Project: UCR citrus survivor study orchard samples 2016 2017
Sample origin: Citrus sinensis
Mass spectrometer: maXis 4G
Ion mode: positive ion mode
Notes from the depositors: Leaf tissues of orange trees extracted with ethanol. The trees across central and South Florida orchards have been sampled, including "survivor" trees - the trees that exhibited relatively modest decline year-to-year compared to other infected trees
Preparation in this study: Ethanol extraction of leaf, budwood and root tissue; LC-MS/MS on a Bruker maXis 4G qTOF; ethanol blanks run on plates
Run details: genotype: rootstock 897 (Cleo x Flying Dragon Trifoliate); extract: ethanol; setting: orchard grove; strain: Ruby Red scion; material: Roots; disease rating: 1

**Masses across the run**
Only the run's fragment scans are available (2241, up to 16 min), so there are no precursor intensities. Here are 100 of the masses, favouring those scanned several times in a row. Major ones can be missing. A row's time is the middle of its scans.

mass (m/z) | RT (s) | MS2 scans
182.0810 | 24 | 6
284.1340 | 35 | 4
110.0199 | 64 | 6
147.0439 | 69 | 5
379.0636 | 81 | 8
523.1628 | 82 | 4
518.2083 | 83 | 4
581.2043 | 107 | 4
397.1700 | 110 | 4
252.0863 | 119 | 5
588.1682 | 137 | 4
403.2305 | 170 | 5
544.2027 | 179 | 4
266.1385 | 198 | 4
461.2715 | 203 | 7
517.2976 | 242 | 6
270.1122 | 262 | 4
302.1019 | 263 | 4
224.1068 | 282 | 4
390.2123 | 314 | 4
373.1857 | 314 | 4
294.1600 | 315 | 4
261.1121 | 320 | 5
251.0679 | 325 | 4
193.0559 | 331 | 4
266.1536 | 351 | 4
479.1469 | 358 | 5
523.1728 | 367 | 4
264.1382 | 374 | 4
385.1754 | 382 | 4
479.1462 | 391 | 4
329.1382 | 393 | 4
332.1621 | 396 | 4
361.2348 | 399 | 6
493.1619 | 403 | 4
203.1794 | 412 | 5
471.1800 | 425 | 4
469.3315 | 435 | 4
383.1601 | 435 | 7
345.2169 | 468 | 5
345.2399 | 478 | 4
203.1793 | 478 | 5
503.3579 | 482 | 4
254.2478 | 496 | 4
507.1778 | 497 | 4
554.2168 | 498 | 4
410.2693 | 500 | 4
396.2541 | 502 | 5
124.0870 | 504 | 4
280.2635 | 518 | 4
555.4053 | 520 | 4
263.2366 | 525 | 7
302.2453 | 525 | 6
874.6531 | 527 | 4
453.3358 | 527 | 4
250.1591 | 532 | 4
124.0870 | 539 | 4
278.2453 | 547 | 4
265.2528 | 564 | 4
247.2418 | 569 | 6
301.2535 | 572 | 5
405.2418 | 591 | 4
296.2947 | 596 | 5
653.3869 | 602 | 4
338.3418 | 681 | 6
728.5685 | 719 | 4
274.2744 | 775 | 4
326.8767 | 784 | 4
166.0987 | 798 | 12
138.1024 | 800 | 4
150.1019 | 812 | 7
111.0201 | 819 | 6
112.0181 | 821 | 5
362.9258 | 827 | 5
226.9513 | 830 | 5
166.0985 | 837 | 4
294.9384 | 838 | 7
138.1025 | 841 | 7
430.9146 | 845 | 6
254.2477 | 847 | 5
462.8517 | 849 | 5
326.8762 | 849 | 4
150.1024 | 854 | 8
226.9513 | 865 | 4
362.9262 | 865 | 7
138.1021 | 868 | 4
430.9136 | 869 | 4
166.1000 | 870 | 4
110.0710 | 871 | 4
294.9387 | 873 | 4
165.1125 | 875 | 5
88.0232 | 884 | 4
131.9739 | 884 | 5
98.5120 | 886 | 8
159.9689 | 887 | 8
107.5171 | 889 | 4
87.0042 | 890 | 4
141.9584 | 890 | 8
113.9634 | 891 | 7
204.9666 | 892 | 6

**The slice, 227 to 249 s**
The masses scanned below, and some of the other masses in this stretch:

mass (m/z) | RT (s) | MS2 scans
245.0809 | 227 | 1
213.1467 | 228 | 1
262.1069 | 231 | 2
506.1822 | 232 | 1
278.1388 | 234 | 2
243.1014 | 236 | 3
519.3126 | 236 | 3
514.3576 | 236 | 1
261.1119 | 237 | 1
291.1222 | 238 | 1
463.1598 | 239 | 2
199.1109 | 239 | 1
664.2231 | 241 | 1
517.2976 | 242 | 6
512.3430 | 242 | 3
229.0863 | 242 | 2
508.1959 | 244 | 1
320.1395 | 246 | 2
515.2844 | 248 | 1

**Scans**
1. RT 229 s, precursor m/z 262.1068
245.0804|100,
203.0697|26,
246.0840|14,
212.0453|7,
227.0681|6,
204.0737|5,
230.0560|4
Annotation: Ion formula C14H16NO4+; adduct and structure open. (p = 1.00).
Fragment ions: 203.0697 C12H11O3+; 245.0804 C14H13O4+

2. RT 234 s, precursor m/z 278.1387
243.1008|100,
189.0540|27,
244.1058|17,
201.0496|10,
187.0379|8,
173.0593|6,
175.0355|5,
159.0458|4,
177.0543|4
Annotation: Tentative composition C15H20NO4+. This scan alone may not settle the call. (p = 0.80).
Fragment ions: 173.0593 C11H9O2+; 177.0543 C10H9O3+; 189.0540 C11H9O3+; 243.1008 C15H15O3+

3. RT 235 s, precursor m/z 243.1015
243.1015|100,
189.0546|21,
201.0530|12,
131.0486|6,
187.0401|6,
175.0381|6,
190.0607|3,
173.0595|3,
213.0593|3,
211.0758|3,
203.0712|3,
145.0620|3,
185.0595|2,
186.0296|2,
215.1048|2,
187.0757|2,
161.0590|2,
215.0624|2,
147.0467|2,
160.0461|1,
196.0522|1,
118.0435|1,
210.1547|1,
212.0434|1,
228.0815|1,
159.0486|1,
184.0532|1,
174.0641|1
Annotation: Ion formula C15H15O3+; adduct and structure open. This scan alone may not settle the call. (p = 0.97).
Fragment ions: 131.0486 C9H7O+; 161.0590 C10H9O2+; 173.0595 C11H9O2+; 175.0381 C10H7O3+; 185.0595 C12H9O2+; 187.0757 C12H11O2+; 189.0546 C11H9O3+; 211.0758 C14H11O2+; 243.1015 C15H15O3+ (precursor)
Candidates, with the chance of each: Auraptenol, C=C(C)C(O)Cc1c(OC)ccc2ccc(=O)oc12 as [M+H-H2O]+ (0.11); Micromarin F, COc1ccc2ccc(=O)oc2c1CC=C(C)CO as [M+H-H2O]+ (0.05); Meranzin, COc1ccc2ccc(=O)oc2c1CC(O)C(C)(C)O as [M+H-2H2O]+ (0.05); not listed (0.79)

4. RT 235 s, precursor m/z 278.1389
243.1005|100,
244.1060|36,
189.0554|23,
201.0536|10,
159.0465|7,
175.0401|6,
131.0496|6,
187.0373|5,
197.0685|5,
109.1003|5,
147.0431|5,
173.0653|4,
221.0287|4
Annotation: Tentative composition C15H20NO4+. This scan alone may not settle the call. (p = 0.80).
Fragment ions: 109.1003 C8H13+; 131.0496 C9H7O+; 147.0431 C9H7O2+; 201.0536 C12H9O3+; 243.1005 C15H15O3+

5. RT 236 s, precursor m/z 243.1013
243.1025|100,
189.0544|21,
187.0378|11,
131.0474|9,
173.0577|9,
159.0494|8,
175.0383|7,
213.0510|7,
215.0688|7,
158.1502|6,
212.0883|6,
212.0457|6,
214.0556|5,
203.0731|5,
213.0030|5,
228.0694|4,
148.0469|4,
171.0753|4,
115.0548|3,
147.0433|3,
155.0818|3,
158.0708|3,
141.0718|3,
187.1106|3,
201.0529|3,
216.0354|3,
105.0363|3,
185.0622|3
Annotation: Ion formula C15H15O3+; adduct and structure open.

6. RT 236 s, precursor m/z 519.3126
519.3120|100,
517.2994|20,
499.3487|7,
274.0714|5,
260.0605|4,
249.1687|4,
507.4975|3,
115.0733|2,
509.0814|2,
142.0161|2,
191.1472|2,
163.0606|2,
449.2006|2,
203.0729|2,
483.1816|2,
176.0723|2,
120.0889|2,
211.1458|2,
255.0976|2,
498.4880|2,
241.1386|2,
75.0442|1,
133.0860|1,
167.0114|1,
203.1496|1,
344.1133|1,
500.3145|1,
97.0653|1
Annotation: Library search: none. No confident formula. Small ions: 133.0860 C6H13O3+, 75.0442 C3H7O2+.

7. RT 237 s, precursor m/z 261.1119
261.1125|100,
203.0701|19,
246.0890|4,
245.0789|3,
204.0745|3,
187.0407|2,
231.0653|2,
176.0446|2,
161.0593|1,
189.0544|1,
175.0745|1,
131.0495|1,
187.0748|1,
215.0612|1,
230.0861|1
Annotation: Ion formula C15H17O4+; adduct and structure open. This scan alone may not settle the call. (p = 0.94).
Fragment ions: 131.0495 C9H7O+; 161.0593 C10H9O2+; 175.0745 C11H11O2+; 187.0748 C12H11O2+; 189.0544 C11H9O3+; 203.0701 C12H11O3+; 231.0653 C13H11O4+; 246.0890 C14H14O4+•; 261.1125 C15H17O4+ (precursor)

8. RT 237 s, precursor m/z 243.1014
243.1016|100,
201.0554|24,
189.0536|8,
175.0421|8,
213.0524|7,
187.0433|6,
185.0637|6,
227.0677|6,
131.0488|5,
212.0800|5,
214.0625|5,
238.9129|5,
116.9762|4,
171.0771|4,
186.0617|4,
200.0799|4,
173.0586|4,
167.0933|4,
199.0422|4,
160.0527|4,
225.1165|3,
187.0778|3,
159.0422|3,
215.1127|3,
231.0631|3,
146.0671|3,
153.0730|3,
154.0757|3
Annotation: Ion formula C15H15O3+; adduct and structure open.

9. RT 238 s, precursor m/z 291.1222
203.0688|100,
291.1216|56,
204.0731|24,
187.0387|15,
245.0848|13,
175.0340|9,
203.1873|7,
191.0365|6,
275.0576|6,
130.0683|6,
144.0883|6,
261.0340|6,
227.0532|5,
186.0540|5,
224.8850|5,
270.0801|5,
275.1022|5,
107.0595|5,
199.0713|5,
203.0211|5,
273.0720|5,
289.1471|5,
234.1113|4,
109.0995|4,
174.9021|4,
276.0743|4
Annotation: Ion formula C16H19O5+; adduct and structure open. This scan alone may not settle the call.

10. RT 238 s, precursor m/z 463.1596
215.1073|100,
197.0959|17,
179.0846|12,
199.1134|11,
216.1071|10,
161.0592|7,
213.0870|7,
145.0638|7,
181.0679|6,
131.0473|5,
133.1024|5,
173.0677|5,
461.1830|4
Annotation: Likely formula C23H26O10 ([M+H]+, ion C23H27O10+).

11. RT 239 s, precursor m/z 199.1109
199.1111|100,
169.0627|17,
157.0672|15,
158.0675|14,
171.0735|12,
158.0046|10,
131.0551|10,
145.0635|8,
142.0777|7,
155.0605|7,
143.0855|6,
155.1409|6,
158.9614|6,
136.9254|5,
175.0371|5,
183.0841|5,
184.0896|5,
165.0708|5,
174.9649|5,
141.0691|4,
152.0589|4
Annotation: Tentative composition C14H15O+. Possibly formed in the source.

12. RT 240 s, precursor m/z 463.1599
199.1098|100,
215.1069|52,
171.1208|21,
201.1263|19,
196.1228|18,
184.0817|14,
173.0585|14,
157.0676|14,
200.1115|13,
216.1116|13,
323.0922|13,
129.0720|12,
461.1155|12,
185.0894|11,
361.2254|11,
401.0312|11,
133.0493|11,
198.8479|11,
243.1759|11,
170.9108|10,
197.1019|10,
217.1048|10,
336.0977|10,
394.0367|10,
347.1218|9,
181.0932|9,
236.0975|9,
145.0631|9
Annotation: Ion formula C23H27O10+; adduct and structure open. This scan alone may not settle the call.

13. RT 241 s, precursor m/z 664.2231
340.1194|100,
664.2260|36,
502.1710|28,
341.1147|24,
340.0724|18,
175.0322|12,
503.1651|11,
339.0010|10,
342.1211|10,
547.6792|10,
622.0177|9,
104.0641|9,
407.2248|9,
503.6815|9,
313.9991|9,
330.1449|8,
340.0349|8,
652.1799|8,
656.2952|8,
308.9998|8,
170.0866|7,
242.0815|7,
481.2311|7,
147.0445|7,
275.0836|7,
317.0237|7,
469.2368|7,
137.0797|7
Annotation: Tentative composition C31H38NO15+.

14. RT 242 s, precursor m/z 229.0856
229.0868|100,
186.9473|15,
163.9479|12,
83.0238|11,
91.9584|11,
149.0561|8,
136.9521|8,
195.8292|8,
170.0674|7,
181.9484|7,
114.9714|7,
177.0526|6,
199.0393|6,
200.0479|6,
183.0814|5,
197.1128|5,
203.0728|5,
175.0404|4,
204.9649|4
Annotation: Ion formula C14H13O3+; adduct and structure open. This scan alone may not settle the call.

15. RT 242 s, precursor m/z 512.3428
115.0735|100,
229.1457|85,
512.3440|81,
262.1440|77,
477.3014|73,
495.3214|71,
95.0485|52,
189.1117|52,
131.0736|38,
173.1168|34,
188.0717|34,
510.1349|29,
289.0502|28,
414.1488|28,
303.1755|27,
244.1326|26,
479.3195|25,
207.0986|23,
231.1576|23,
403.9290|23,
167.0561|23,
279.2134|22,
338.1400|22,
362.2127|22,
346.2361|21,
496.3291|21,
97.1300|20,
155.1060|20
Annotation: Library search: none. No confident formula. Small ions: 173.1168 C9H17O3+, 167.0561 C6H7N4O2+, 155.1060 C9H15O2+.

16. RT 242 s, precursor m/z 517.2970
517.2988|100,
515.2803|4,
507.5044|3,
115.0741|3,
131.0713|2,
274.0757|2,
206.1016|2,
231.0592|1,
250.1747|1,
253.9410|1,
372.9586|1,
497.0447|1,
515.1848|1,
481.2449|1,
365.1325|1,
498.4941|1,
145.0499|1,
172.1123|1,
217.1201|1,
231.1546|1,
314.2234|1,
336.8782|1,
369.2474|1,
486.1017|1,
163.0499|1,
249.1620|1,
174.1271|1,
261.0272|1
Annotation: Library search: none. No confident formula. Small ions: 174.1271 C12H16N+, 172.1123 C12H14N+.

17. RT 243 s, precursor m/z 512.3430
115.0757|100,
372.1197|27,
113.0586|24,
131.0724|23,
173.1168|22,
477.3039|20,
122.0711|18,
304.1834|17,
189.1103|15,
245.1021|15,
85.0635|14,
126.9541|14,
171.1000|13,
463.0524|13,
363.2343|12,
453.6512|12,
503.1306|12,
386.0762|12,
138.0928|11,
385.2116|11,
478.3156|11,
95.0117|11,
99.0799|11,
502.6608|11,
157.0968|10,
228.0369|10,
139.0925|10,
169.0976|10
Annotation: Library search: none. No confident formula. Small ions: 173.1168 C9H17O3+, 157.0968 C7H13N2O2+, 122.0711 C6H8N3+, 99.0799 C6H11O+.

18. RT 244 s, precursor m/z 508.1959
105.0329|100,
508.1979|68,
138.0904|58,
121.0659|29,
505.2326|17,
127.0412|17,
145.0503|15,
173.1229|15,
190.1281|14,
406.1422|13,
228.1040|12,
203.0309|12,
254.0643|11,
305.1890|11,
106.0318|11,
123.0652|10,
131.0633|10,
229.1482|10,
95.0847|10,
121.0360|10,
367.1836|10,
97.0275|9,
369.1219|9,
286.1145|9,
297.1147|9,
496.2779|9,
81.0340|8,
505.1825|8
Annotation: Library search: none. No confident formula. Small ions: 145.0503 C7H5N4+, 123.0652 C4H11O4+, 105.0329 C7H5O+.

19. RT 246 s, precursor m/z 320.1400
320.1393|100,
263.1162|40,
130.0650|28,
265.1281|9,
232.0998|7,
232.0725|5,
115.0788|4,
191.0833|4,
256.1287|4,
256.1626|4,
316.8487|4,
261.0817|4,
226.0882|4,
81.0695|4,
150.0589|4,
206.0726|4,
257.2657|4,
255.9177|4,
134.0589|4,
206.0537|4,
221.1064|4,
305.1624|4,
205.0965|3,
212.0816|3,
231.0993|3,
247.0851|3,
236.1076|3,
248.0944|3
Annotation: Tentative composition C19H18N3O2+. This scan alone may not settle the call.

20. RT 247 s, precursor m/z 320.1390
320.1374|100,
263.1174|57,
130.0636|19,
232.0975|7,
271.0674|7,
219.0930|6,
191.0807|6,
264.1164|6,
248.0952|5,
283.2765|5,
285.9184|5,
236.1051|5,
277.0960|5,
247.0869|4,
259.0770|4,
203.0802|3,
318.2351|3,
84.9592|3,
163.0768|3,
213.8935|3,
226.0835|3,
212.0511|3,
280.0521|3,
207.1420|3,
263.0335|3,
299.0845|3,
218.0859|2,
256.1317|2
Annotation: Likely formula C19H17N3O2 ([M+H]+, ion C19H18N3O2+). (p = 0.83).
Fragment ions: 191.0807 C10H11N2O2+; 247.0869 C16H11N2O+; 263.1174 C17H15N2O+; 277.0960 C17H13N2O2+; 320.1374 C19H18N3O2+ (precursor)

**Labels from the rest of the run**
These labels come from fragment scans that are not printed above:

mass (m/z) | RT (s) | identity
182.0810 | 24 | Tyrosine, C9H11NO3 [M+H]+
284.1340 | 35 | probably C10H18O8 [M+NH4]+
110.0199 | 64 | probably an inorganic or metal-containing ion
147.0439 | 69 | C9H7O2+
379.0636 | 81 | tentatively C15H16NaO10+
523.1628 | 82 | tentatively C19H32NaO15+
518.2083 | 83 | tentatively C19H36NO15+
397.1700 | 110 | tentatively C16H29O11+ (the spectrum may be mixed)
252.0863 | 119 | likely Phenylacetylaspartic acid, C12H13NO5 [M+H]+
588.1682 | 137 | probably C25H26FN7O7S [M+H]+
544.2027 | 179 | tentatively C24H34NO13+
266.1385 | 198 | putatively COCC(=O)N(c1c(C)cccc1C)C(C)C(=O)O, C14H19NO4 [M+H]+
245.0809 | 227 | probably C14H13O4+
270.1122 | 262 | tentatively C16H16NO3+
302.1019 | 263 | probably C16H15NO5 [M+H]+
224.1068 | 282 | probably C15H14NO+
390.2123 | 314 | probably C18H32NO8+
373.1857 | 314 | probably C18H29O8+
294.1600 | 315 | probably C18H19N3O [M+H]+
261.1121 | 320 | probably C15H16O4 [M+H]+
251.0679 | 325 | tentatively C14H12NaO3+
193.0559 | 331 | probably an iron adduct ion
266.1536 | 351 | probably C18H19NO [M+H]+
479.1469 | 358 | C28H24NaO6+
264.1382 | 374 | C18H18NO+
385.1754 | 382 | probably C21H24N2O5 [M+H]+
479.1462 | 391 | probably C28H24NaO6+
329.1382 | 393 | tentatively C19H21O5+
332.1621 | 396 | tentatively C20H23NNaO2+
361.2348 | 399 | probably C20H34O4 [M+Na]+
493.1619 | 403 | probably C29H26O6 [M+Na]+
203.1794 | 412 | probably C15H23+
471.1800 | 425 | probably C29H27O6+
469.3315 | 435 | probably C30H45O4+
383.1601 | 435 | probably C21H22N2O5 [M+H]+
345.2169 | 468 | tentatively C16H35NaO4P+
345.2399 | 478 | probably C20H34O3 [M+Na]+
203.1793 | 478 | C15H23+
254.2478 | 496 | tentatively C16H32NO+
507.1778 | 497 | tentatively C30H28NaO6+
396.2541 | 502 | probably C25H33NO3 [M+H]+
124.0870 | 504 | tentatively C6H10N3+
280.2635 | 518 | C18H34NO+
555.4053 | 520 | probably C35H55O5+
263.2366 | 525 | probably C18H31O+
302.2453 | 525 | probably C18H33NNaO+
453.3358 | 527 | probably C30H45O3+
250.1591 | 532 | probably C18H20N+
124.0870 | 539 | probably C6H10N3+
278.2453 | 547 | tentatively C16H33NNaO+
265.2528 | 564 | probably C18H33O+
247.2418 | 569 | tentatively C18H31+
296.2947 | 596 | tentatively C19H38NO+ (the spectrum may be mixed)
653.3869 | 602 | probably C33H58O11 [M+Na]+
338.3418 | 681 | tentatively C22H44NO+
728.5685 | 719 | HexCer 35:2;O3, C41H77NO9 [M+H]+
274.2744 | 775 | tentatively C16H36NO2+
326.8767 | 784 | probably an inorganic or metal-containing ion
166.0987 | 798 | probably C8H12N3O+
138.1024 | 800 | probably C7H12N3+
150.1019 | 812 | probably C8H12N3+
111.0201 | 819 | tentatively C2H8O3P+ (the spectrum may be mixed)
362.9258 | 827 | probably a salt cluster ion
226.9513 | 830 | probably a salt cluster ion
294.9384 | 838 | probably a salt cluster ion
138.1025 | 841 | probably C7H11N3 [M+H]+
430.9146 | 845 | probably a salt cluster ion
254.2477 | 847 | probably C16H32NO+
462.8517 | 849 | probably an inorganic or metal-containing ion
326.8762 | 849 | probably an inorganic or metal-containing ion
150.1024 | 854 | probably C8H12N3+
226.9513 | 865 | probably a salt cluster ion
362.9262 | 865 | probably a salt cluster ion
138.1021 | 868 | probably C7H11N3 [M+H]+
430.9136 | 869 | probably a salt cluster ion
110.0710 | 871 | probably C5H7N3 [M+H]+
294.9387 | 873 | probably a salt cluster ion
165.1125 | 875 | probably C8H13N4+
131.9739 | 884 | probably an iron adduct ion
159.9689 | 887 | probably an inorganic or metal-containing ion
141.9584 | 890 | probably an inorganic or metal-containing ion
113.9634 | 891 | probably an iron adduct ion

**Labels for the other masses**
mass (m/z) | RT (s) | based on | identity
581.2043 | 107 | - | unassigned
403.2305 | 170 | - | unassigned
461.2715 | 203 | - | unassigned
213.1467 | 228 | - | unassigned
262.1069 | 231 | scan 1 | C14H16NO4+
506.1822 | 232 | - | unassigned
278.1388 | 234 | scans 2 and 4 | tentatively C15H20NO4+
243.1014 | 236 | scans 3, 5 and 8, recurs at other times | probably C15H15O3+ (perhaps background, or a peak's tail)
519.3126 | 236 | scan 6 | unassigned
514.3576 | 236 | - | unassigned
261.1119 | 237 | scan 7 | probably C15H17O4+
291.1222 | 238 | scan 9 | probably C16H19O5+
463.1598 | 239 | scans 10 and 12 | probably C23H26O10 [M+H]+
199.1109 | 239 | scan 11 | tentatively C14H15O+
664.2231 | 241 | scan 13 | tentatively C31H38NO15+
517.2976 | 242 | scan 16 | unassigned
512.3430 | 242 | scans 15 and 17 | unassigned
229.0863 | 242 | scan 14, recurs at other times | probably C14H13O3+ (perhaps background, or a peak's tail)
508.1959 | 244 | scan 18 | unassigned
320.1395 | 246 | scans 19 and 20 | probably C19H17N3O2 [M+H]+
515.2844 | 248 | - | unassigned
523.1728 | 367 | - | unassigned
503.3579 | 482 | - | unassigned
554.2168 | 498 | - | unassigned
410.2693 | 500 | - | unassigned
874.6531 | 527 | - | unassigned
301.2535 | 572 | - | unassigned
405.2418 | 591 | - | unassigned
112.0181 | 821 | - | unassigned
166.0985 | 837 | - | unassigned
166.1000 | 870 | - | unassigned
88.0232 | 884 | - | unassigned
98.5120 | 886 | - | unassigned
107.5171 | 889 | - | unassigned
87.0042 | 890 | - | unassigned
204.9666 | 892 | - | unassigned